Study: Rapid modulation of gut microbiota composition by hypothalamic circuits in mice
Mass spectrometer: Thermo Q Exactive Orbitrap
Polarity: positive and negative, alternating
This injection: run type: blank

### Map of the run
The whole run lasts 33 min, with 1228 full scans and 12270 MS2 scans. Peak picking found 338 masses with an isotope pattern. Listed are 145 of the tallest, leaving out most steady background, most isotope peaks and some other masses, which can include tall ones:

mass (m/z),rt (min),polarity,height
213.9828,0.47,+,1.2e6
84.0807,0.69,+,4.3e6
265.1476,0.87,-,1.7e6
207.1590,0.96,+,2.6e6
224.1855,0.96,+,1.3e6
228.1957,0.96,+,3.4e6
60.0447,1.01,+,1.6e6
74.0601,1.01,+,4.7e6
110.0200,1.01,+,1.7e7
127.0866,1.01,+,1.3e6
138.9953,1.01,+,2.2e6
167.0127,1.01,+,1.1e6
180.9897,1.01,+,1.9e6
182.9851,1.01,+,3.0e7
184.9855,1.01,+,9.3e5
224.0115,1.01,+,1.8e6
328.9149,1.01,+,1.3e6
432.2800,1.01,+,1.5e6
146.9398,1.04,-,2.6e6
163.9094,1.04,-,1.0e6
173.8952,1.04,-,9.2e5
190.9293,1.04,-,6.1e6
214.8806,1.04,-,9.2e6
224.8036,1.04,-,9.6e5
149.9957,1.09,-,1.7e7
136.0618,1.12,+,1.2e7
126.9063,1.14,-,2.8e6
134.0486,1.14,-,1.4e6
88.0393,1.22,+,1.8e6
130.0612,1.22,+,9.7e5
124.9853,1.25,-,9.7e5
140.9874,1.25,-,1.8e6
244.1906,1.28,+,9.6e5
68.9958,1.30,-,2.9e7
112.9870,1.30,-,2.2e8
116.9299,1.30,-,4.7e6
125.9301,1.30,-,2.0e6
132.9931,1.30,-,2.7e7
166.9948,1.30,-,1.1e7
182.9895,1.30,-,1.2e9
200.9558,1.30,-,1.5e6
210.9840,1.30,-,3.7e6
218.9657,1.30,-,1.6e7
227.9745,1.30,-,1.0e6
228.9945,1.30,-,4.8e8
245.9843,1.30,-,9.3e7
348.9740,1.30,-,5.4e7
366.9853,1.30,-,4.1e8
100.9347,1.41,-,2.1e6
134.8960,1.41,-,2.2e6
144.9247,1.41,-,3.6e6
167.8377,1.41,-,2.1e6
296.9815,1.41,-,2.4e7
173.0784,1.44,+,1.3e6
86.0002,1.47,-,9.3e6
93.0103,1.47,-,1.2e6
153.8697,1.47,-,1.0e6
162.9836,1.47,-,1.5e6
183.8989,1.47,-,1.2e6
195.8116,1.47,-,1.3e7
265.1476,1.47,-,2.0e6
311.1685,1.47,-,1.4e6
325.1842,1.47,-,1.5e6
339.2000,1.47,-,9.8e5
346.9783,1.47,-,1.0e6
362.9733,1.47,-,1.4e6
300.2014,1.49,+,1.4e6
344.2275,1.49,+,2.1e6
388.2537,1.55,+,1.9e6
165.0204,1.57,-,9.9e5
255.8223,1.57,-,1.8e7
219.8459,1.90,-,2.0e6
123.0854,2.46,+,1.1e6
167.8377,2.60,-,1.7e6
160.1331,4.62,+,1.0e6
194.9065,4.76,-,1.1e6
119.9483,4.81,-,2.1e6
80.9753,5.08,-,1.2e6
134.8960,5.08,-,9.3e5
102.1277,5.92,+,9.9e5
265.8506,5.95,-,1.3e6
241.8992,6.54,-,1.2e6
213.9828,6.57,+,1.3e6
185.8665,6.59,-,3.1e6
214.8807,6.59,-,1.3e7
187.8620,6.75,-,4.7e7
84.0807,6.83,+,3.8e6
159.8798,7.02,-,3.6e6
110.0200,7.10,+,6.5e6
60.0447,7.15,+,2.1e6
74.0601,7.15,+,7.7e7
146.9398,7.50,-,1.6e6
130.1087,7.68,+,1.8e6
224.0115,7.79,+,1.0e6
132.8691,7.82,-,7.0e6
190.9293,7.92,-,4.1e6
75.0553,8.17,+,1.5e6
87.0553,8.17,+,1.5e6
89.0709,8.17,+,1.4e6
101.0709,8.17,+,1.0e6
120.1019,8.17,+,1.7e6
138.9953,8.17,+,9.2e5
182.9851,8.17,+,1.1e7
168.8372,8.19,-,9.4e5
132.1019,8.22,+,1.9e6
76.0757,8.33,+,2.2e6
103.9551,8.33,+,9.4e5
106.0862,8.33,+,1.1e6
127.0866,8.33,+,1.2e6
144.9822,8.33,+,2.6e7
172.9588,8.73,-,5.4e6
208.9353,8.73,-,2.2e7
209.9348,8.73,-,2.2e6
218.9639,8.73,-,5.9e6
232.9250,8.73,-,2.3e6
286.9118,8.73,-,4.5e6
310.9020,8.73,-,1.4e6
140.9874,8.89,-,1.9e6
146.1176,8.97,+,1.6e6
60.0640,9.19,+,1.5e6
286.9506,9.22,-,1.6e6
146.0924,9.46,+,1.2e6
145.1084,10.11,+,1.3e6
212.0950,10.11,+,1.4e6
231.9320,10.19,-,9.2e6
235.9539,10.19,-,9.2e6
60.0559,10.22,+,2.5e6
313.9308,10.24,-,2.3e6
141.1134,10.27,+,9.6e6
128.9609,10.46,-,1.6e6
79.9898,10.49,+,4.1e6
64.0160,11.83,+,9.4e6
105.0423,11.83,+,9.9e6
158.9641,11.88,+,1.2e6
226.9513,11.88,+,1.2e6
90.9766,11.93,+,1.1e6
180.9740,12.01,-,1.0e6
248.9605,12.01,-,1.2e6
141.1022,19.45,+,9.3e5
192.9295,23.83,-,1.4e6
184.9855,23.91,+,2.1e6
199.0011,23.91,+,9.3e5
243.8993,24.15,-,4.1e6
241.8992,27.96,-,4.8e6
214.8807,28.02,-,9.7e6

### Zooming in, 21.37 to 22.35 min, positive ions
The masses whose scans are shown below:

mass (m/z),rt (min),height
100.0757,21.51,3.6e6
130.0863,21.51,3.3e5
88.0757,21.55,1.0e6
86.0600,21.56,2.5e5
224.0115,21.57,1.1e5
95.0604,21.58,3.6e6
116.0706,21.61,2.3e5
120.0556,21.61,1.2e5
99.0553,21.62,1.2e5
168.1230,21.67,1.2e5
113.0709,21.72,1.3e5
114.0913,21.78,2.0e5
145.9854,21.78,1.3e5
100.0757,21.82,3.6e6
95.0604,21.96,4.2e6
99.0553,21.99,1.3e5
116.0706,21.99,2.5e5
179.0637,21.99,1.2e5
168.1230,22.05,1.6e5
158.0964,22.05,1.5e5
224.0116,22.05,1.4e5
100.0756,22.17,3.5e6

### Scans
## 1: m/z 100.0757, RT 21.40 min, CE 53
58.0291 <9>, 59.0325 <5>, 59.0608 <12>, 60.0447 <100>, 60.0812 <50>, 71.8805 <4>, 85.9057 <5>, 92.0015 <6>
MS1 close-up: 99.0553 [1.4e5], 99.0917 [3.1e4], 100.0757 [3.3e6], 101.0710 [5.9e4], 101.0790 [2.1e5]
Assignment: Composition C5H10NO+; not identified further.

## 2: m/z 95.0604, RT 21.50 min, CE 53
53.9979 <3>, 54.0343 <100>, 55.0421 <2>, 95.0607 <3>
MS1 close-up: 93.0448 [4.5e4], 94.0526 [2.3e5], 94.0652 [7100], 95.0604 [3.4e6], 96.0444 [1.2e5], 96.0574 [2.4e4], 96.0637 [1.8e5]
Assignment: Composition C5H7N2+; not identified further.

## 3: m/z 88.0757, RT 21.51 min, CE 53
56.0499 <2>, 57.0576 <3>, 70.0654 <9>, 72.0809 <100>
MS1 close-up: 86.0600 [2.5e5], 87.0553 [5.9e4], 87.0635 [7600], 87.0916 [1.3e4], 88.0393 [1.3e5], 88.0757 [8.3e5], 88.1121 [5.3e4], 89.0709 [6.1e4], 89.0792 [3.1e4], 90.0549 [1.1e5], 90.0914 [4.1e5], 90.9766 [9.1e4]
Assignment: Composition C4H10NO+; not identified further.

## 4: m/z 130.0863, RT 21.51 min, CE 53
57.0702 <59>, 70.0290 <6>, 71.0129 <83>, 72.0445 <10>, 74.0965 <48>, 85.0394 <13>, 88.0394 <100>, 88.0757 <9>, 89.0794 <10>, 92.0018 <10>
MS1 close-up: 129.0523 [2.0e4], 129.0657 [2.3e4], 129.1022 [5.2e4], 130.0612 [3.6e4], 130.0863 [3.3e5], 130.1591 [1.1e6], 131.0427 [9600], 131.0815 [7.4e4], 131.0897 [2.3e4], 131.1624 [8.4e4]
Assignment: C6H12NO2+; most likely C6H11NO2 as [M+H]+. No structure assigned.
Possible structures for C6H11NO2 [M+H]+ (probability):
9% CC(C)NC(=O)C=CO (in silico)
3% 3-propoxyprop-2-enamide, CCCOC=CC(N)=O
3% 3-hydroxy-N-propylprop-2-enamide, CCCNC(=O)C=CO
85% not listed

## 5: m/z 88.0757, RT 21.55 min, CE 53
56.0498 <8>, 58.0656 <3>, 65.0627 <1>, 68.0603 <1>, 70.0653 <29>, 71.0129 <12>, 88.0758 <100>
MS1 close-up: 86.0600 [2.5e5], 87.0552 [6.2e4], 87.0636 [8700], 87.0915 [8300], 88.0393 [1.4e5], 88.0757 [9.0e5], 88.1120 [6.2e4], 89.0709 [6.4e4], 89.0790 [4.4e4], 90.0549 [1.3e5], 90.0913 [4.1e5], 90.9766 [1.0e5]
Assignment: C4H10NO+; most likely C4H9NO as [M+H]+. No structure assigned.
Possible structures for C4H9NO [M+H]+ (probability):
29% 2-(1-Aziridinyl)ethanol, OCCN1CC1
9% Morpholine, C1COCCN1
8% N-butan-2-ylidenehydroxylamine, CCC(C)=NO
8% butanal oxime, CCCC=NO
46% not listed

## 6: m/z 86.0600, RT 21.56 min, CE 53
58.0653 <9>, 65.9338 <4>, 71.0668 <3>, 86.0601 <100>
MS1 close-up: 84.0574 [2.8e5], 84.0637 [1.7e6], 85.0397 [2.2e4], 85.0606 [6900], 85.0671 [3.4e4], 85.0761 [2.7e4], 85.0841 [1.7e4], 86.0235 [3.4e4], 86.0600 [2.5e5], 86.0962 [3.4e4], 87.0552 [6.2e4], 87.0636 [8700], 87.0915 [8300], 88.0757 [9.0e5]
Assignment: Composition C4H8NO+; not identified further.
Possible structures for C4H7NO [M+H]+ (probability):
18% 1,3-dimethylaziridin-2-one, CC1C(=O)N1C
5% 3-ethylaziridin-2-one, CCC1NC1=O
4% 3,3-dimethylaziridin-2-one, CC1(C)NC1=O
73% not listed

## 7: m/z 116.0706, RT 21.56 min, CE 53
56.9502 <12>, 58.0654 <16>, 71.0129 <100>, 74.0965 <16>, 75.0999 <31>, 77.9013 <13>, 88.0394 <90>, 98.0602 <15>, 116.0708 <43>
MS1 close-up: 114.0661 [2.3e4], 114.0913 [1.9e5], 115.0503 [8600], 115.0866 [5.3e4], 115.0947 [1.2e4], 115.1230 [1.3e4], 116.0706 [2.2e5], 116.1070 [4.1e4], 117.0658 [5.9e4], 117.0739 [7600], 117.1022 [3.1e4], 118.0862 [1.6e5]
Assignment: Losses from the precursor: H2O to 98.0602, C2H4 to 88.0394, C2H7N to 71.0129. C5H10NO2+; most likely C5H9NO2 as [M+H]+. No structure assigned.
Possible structures for C5H9NO2 [M+H]+ (probability):
11% 3-ethoxyprop-2-enamide, CCOC=CC(N)=O
89% not listed

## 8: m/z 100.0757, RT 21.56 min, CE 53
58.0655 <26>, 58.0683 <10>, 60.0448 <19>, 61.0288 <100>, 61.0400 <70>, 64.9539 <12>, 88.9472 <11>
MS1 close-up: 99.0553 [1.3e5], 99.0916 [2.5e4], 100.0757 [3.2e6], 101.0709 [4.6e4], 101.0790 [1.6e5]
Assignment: Losses from the precursor: C2H2O to 58.0655. Tentative composition C5H10NO+. Much of the strong signal is not assigned to this ion.

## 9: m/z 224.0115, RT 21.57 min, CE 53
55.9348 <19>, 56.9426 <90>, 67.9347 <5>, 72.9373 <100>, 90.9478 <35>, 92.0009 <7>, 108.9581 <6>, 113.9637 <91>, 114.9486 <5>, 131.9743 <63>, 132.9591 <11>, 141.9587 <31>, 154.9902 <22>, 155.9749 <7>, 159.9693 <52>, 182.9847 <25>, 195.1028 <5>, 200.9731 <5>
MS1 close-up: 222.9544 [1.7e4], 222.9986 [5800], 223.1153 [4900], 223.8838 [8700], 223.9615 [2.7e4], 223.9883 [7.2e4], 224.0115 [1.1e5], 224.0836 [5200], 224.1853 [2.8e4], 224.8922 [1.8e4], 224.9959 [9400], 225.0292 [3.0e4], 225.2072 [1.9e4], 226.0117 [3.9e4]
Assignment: Likely inorganic or metal-containing ion. The spectrum may be mixed.

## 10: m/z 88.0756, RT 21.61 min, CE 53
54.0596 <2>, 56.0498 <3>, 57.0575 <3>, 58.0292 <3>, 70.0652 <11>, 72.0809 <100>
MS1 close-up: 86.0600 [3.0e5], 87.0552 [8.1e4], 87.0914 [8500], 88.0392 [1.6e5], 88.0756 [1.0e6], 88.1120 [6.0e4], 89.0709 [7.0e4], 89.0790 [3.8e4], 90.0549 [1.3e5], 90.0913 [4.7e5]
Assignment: Losses from the precursor: H2O to 70.0652. C4H10NO+; most likely C4H9NO as [M+H]+. No structure assigned.

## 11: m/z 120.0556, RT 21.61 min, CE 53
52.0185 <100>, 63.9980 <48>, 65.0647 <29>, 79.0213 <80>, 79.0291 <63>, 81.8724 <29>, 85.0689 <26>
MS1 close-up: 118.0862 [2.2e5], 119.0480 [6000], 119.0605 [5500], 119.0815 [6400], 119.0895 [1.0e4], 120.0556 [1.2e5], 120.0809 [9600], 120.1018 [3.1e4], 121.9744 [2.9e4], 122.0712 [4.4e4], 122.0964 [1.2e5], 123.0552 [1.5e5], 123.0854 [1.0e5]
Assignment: Composition C6H6N3+; not identified further. A better scan would help confirm this. Much of the strong signal is not assigned to this ion.

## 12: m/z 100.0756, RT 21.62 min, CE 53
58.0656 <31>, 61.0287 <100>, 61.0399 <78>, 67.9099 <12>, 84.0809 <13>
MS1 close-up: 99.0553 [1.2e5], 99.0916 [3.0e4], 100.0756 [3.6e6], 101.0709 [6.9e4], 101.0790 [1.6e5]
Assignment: Losses from the precursor: C2H2O to 58.0656. Tentative composition C5H10NO+. A better scan would help confirm this. Much of the strong signal is not assigned to this ion.

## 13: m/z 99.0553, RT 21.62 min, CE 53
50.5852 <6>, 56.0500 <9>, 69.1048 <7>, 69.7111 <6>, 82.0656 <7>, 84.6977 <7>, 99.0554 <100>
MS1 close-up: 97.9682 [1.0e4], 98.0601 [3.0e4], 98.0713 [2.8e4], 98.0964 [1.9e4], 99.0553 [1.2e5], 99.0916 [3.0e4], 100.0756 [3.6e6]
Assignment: Losses from the precursor: HNCO to 56.0500. Tentative composition C4H7N2O+.

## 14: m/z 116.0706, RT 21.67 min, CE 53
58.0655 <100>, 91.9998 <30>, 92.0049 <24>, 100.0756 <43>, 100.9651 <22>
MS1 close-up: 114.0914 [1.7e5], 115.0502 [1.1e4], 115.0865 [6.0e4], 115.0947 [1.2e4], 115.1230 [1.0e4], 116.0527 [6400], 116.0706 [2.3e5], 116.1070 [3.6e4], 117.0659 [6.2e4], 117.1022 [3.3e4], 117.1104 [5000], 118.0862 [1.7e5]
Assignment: C5H10NO2+; most likely C5H9NO2 as [M+H]+. No structure assigned.

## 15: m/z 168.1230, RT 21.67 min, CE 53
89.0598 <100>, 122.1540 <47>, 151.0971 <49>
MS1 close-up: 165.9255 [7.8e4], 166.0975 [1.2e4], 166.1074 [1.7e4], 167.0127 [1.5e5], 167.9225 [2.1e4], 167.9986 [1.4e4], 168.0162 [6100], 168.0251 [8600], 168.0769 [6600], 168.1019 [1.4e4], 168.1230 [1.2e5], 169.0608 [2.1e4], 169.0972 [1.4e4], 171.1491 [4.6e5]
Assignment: Composition C6H18NO4+; not identified further.

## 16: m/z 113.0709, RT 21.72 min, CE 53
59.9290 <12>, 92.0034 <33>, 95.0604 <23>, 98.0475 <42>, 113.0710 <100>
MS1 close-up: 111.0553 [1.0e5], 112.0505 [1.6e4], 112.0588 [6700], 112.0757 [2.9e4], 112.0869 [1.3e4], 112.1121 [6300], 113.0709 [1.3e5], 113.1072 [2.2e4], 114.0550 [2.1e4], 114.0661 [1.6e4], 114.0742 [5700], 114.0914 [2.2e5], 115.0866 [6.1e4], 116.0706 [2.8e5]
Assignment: Composition C5H9N2O+; not identified further.

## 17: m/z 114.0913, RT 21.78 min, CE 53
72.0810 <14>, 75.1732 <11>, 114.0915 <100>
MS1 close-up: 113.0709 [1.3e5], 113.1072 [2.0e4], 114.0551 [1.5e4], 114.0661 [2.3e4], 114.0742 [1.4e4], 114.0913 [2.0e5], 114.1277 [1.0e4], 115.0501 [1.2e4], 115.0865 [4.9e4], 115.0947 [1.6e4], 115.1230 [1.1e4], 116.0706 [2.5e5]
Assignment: Losses from the precursor: C2H2O to 72.0810. Tentative composition C6H12NO+. A better scan would help confirm this.

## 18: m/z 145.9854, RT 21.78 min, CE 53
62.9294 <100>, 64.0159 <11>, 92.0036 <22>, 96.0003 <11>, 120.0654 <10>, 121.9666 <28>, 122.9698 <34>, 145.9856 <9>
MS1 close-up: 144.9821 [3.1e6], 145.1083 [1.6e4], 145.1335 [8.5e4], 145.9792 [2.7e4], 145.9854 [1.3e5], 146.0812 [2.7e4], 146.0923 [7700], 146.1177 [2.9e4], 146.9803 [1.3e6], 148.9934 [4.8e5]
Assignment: Likely inorganic or metal-containing ion.

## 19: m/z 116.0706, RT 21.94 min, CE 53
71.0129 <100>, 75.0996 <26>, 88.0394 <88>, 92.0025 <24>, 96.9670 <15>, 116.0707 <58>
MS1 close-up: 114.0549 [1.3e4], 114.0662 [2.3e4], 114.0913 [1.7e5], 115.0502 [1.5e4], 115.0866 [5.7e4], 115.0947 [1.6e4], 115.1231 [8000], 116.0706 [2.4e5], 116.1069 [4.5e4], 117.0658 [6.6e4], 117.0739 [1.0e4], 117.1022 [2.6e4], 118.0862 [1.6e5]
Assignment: Losses from the precursor: C2H4 to 88.0394, C2H7N to 71.0129. C5H10NO2+; most likely C5H9NO2 as [M+H]+. No structure assigned.
Possible structures for C5H9NO2 [M+H]+ (probability):
12% 3-ethoxyprop-2-enamide, CCOC=CC(N)=O
88% not listed

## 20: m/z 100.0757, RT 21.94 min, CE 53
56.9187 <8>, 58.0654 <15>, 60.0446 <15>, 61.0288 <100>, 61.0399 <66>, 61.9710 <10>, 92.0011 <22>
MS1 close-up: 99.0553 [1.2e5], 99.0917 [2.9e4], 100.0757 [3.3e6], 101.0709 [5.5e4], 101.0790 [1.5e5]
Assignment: Losses from the precursor: C2H2O to 58.0654. Tentative composition C5H10NO+. Much of the strong signal is not assigned to this ion.

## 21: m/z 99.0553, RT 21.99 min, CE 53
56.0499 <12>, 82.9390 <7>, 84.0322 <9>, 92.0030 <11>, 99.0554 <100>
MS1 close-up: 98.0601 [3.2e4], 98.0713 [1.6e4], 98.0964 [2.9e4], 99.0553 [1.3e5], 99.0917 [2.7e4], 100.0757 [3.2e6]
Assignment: Losses from the precursor: HNCO to 56.0499. C4H7N2O+; most likely C4H6N2O as [M+H]+. No structure assigned.

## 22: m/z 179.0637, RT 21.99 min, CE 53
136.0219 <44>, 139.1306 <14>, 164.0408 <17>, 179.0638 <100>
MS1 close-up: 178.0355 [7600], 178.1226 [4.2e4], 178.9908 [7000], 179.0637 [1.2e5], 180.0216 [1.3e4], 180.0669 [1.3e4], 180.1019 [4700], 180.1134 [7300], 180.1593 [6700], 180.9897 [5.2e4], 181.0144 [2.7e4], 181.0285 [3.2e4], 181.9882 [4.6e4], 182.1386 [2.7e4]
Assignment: C9H11N2S+; most likely C9H10N2S as [M+H]+. No structure assigned.

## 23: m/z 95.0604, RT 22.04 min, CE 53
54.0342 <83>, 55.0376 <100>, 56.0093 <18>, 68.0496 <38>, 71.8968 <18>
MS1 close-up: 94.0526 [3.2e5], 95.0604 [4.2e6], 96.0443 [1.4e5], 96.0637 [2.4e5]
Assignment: Losses from the precursor: HCN to 68.0496. Composition C5H7N2+; not identified further. Much of the strong signal is not assigned to this ion.

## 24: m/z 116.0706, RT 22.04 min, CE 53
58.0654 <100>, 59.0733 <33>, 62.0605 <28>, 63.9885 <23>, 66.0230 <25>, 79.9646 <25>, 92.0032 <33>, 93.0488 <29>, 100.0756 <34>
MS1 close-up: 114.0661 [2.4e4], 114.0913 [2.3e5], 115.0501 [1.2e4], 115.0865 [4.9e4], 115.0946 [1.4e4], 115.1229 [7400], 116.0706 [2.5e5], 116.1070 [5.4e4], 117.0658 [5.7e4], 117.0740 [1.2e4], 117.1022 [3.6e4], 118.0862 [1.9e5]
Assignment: Tentative composition C5H10NO2+.

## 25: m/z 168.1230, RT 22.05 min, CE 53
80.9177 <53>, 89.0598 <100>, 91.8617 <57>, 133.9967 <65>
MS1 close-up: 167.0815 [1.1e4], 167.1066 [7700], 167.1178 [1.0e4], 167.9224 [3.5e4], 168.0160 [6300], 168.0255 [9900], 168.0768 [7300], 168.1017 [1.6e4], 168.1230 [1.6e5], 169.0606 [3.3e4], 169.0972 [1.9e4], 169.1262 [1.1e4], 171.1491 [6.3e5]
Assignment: Composition C6H18NO4+; not identified further. A better scan would help confirm this. Much of the strong signal is not assigned to this ion.

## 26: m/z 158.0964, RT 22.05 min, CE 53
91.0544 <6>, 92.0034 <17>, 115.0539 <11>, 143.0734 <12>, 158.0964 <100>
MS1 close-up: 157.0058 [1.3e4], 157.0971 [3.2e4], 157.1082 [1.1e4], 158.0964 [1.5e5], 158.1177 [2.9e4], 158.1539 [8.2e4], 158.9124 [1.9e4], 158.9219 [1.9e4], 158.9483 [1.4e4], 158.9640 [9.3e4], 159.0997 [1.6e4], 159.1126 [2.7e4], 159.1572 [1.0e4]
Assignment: C11H12N+; most likely C11H11N as [M+H]+. No structure assigned.
Possible structures for C11H11N [M+H]+ (probability):
11% 2,6-Dimethylquinoline, Cc1ccc2nc(C)ccc2c1
8% 2,4-dimethylquinoline, Cc1cc(C)c2ccccc2n1
6% 2,7-dimethylquinoline, Cc1ccc2ccc(C)nc2c1
5% 2,8-dimethylquinoline, Cc1ccc2cccc(C)c2n1
70% not listed

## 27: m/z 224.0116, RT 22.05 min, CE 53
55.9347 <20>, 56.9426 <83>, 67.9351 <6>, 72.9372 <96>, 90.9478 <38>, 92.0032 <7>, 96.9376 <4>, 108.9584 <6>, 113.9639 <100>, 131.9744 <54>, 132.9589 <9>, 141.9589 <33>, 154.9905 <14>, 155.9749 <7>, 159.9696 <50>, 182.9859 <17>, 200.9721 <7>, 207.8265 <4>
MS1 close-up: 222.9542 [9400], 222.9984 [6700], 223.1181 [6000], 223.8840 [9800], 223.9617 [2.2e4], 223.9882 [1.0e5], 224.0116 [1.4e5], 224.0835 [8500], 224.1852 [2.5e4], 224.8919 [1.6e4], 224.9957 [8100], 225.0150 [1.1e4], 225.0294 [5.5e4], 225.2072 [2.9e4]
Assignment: Likely inorganic or metal-containing ion. The spectrum may be mixed.

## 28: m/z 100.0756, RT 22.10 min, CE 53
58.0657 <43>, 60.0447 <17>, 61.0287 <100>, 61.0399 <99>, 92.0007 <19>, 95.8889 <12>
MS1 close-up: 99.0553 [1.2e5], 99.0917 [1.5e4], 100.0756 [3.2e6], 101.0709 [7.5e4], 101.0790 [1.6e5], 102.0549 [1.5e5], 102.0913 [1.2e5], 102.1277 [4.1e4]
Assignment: Losses from the precursor: C2H2O to 58.0657. Tentative composition C5H10NO+. Much of the strong signal is not assigned to this ion.

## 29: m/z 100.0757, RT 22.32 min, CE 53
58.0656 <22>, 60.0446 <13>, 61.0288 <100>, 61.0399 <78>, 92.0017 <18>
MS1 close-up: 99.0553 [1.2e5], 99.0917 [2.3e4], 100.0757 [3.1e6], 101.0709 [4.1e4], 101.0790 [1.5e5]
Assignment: Losses from the precursor: C2H2O to 58.0656. Tentative composition C5H10NO+. Much of the strong signal is not assigned to this ion.

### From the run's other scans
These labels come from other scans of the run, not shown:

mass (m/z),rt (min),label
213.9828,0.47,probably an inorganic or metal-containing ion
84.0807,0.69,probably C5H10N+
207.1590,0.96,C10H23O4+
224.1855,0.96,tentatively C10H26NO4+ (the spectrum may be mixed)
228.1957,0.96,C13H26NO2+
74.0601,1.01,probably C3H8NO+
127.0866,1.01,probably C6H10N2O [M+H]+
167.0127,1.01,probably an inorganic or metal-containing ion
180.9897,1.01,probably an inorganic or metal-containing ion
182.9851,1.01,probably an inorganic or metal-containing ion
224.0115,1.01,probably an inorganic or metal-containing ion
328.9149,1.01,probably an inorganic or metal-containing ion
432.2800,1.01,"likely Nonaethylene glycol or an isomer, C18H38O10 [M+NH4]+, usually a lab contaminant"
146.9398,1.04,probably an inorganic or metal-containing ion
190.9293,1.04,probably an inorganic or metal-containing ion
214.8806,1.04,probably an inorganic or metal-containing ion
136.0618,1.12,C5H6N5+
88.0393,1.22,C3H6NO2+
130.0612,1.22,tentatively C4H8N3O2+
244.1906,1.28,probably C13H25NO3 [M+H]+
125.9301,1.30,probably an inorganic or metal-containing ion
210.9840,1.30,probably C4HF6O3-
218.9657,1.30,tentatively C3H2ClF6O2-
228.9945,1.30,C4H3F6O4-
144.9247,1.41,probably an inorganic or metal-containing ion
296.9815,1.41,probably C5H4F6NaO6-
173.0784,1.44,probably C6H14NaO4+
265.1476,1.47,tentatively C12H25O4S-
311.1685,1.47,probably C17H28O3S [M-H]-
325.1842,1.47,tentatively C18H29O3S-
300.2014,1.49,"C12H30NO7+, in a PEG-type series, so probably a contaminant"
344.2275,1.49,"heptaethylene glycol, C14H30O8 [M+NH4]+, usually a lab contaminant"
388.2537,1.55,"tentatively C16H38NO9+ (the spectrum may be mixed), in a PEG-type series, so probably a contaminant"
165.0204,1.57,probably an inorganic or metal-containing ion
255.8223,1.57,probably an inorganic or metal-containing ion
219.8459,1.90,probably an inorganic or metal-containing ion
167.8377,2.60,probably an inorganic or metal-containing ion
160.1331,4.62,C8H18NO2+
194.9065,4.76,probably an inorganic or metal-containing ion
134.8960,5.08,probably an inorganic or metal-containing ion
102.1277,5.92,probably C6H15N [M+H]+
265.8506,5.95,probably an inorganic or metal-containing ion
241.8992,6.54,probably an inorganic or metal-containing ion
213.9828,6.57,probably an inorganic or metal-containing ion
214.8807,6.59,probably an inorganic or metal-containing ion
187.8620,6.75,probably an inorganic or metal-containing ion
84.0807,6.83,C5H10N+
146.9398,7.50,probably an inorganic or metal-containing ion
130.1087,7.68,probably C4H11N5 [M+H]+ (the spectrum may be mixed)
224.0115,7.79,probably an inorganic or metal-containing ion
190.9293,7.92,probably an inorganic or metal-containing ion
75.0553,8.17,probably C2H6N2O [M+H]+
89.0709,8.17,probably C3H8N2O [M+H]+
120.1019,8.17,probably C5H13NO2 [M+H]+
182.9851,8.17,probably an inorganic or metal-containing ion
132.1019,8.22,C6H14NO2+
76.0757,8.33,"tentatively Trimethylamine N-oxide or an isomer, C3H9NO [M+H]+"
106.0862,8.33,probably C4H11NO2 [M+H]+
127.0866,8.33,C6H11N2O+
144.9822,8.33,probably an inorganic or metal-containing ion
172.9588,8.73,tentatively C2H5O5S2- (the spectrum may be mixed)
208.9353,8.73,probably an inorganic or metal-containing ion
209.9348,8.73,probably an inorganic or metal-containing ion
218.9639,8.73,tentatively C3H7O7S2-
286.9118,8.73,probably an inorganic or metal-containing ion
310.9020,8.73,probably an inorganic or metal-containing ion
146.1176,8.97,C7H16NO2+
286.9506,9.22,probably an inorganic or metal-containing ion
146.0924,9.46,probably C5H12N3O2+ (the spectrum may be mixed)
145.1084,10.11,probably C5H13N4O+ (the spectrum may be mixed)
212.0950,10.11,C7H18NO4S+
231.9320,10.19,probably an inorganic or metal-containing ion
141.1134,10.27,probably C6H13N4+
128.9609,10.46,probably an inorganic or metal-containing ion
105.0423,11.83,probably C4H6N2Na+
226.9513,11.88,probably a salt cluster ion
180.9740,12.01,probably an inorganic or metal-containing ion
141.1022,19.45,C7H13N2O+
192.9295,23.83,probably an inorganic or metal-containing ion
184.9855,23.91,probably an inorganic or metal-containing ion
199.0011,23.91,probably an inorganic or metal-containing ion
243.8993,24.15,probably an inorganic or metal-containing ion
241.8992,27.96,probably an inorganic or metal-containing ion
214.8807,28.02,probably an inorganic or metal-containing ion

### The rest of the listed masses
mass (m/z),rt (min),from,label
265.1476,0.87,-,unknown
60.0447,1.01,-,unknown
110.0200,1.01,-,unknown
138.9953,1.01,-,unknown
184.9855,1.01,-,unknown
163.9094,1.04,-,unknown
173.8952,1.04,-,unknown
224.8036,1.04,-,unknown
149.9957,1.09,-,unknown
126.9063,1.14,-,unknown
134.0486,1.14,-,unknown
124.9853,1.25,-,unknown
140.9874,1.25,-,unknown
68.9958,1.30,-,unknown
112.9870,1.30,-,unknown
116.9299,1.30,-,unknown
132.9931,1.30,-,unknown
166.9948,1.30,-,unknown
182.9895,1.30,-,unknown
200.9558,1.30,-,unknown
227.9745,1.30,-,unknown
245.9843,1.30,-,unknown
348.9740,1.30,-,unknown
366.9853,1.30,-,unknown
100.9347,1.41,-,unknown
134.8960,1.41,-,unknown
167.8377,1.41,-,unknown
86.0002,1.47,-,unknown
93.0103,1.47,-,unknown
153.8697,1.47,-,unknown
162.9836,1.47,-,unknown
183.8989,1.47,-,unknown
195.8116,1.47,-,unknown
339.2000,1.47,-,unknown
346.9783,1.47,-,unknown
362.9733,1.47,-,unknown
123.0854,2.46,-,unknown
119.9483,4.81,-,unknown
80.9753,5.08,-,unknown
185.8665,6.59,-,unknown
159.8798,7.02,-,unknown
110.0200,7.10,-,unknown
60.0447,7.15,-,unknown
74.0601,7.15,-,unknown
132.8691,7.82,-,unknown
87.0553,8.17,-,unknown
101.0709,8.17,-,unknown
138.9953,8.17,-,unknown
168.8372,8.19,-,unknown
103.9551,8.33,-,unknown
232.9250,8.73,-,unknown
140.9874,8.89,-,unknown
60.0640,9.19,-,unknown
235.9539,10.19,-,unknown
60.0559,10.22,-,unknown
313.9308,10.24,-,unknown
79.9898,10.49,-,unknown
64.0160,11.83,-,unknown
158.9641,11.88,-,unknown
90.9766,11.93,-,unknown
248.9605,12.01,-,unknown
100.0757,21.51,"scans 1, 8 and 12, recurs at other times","C5H10NO+ (perhaps background, or a peak's tail)"
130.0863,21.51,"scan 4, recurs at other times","probably C6H11NO2 [M+H]+ (perhaps background, or a peak's tail)"
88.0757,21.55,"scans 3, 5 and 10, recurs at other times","probably C4H9NO [M+H]+ (perhaps background, or a peak's tail)"
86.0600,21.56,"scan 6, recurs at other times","C4H8NO+ (perhaps background, or a peak's tail)"
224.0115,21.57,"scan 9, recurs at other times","probably an inorganic or metal-containing ion (perhaps background, or a peak's tail)"
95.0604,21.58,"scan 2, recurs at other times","C5H7N2+ (perhaps background, or a peak's tail)"
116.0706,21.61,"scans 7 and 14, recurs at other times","probably C5H9NO2 [M+H]+ (perhaps background, or a peak's tail)"
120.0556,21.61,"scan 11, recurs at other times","probably C6H6N3+ (the spectrum may be mixed) (perhaps background, or a peak's tail)"
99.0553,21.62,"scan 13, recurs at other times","tentatively C4H7N2O+ (perhaps background, or a peak's tail)"
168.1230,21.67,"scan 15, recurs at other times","C6H18NO4+ (perhaps background, or a peak's tail)"
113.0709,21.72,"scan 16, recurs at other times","C5H9N2O+ (perhaps background, or a peak's tail)"
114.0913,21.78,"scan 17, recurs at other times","tentatively C6H12NO+ (perhaps background, or a peak's tail)"
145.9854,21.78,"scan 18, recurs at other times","probably an inorganic or metal-containing ion (perhaps background, or a peak's tail)"
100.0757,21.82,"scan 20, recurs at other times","tentatively C5H10NO+ (the spectrum may be mixed) (perhaps background, or a peak's tail)"
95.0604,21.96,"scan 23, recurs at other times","probably C5H7N2+ (the spectrum may be mixed) (perhaps background, or a peak's tail)"
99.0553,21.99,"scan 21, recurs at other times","probably C4H6N2O [M+H]+ (perhaps background, or a peak's tail)"
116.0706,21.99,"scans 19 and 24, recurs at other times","probably C5H9NO2 [M+H]+ (perhaps background, or a peak's tail)"
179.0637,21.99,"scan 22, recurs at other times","probably C9H10N2S [M+H]+ (perhaps background, or a peak's tail)"
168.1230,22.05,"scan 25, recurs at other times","probably C6H18NO4+ (the spectrum may be mixed) (perhaps background, or a peak's tail)"
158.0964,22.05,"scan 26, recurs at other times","probably C11H11N [M+H]+ (perhaps background, or a peak's tail)"
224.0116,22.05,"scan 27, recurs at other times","probably an inorganic or metal-containing ion (perhaps background, or a peak's tail)"
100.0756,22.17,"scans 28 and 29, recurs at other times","tentatively C5H10NO+ (the spectrum may be mixed) (perhaps background, or a peak's tail)"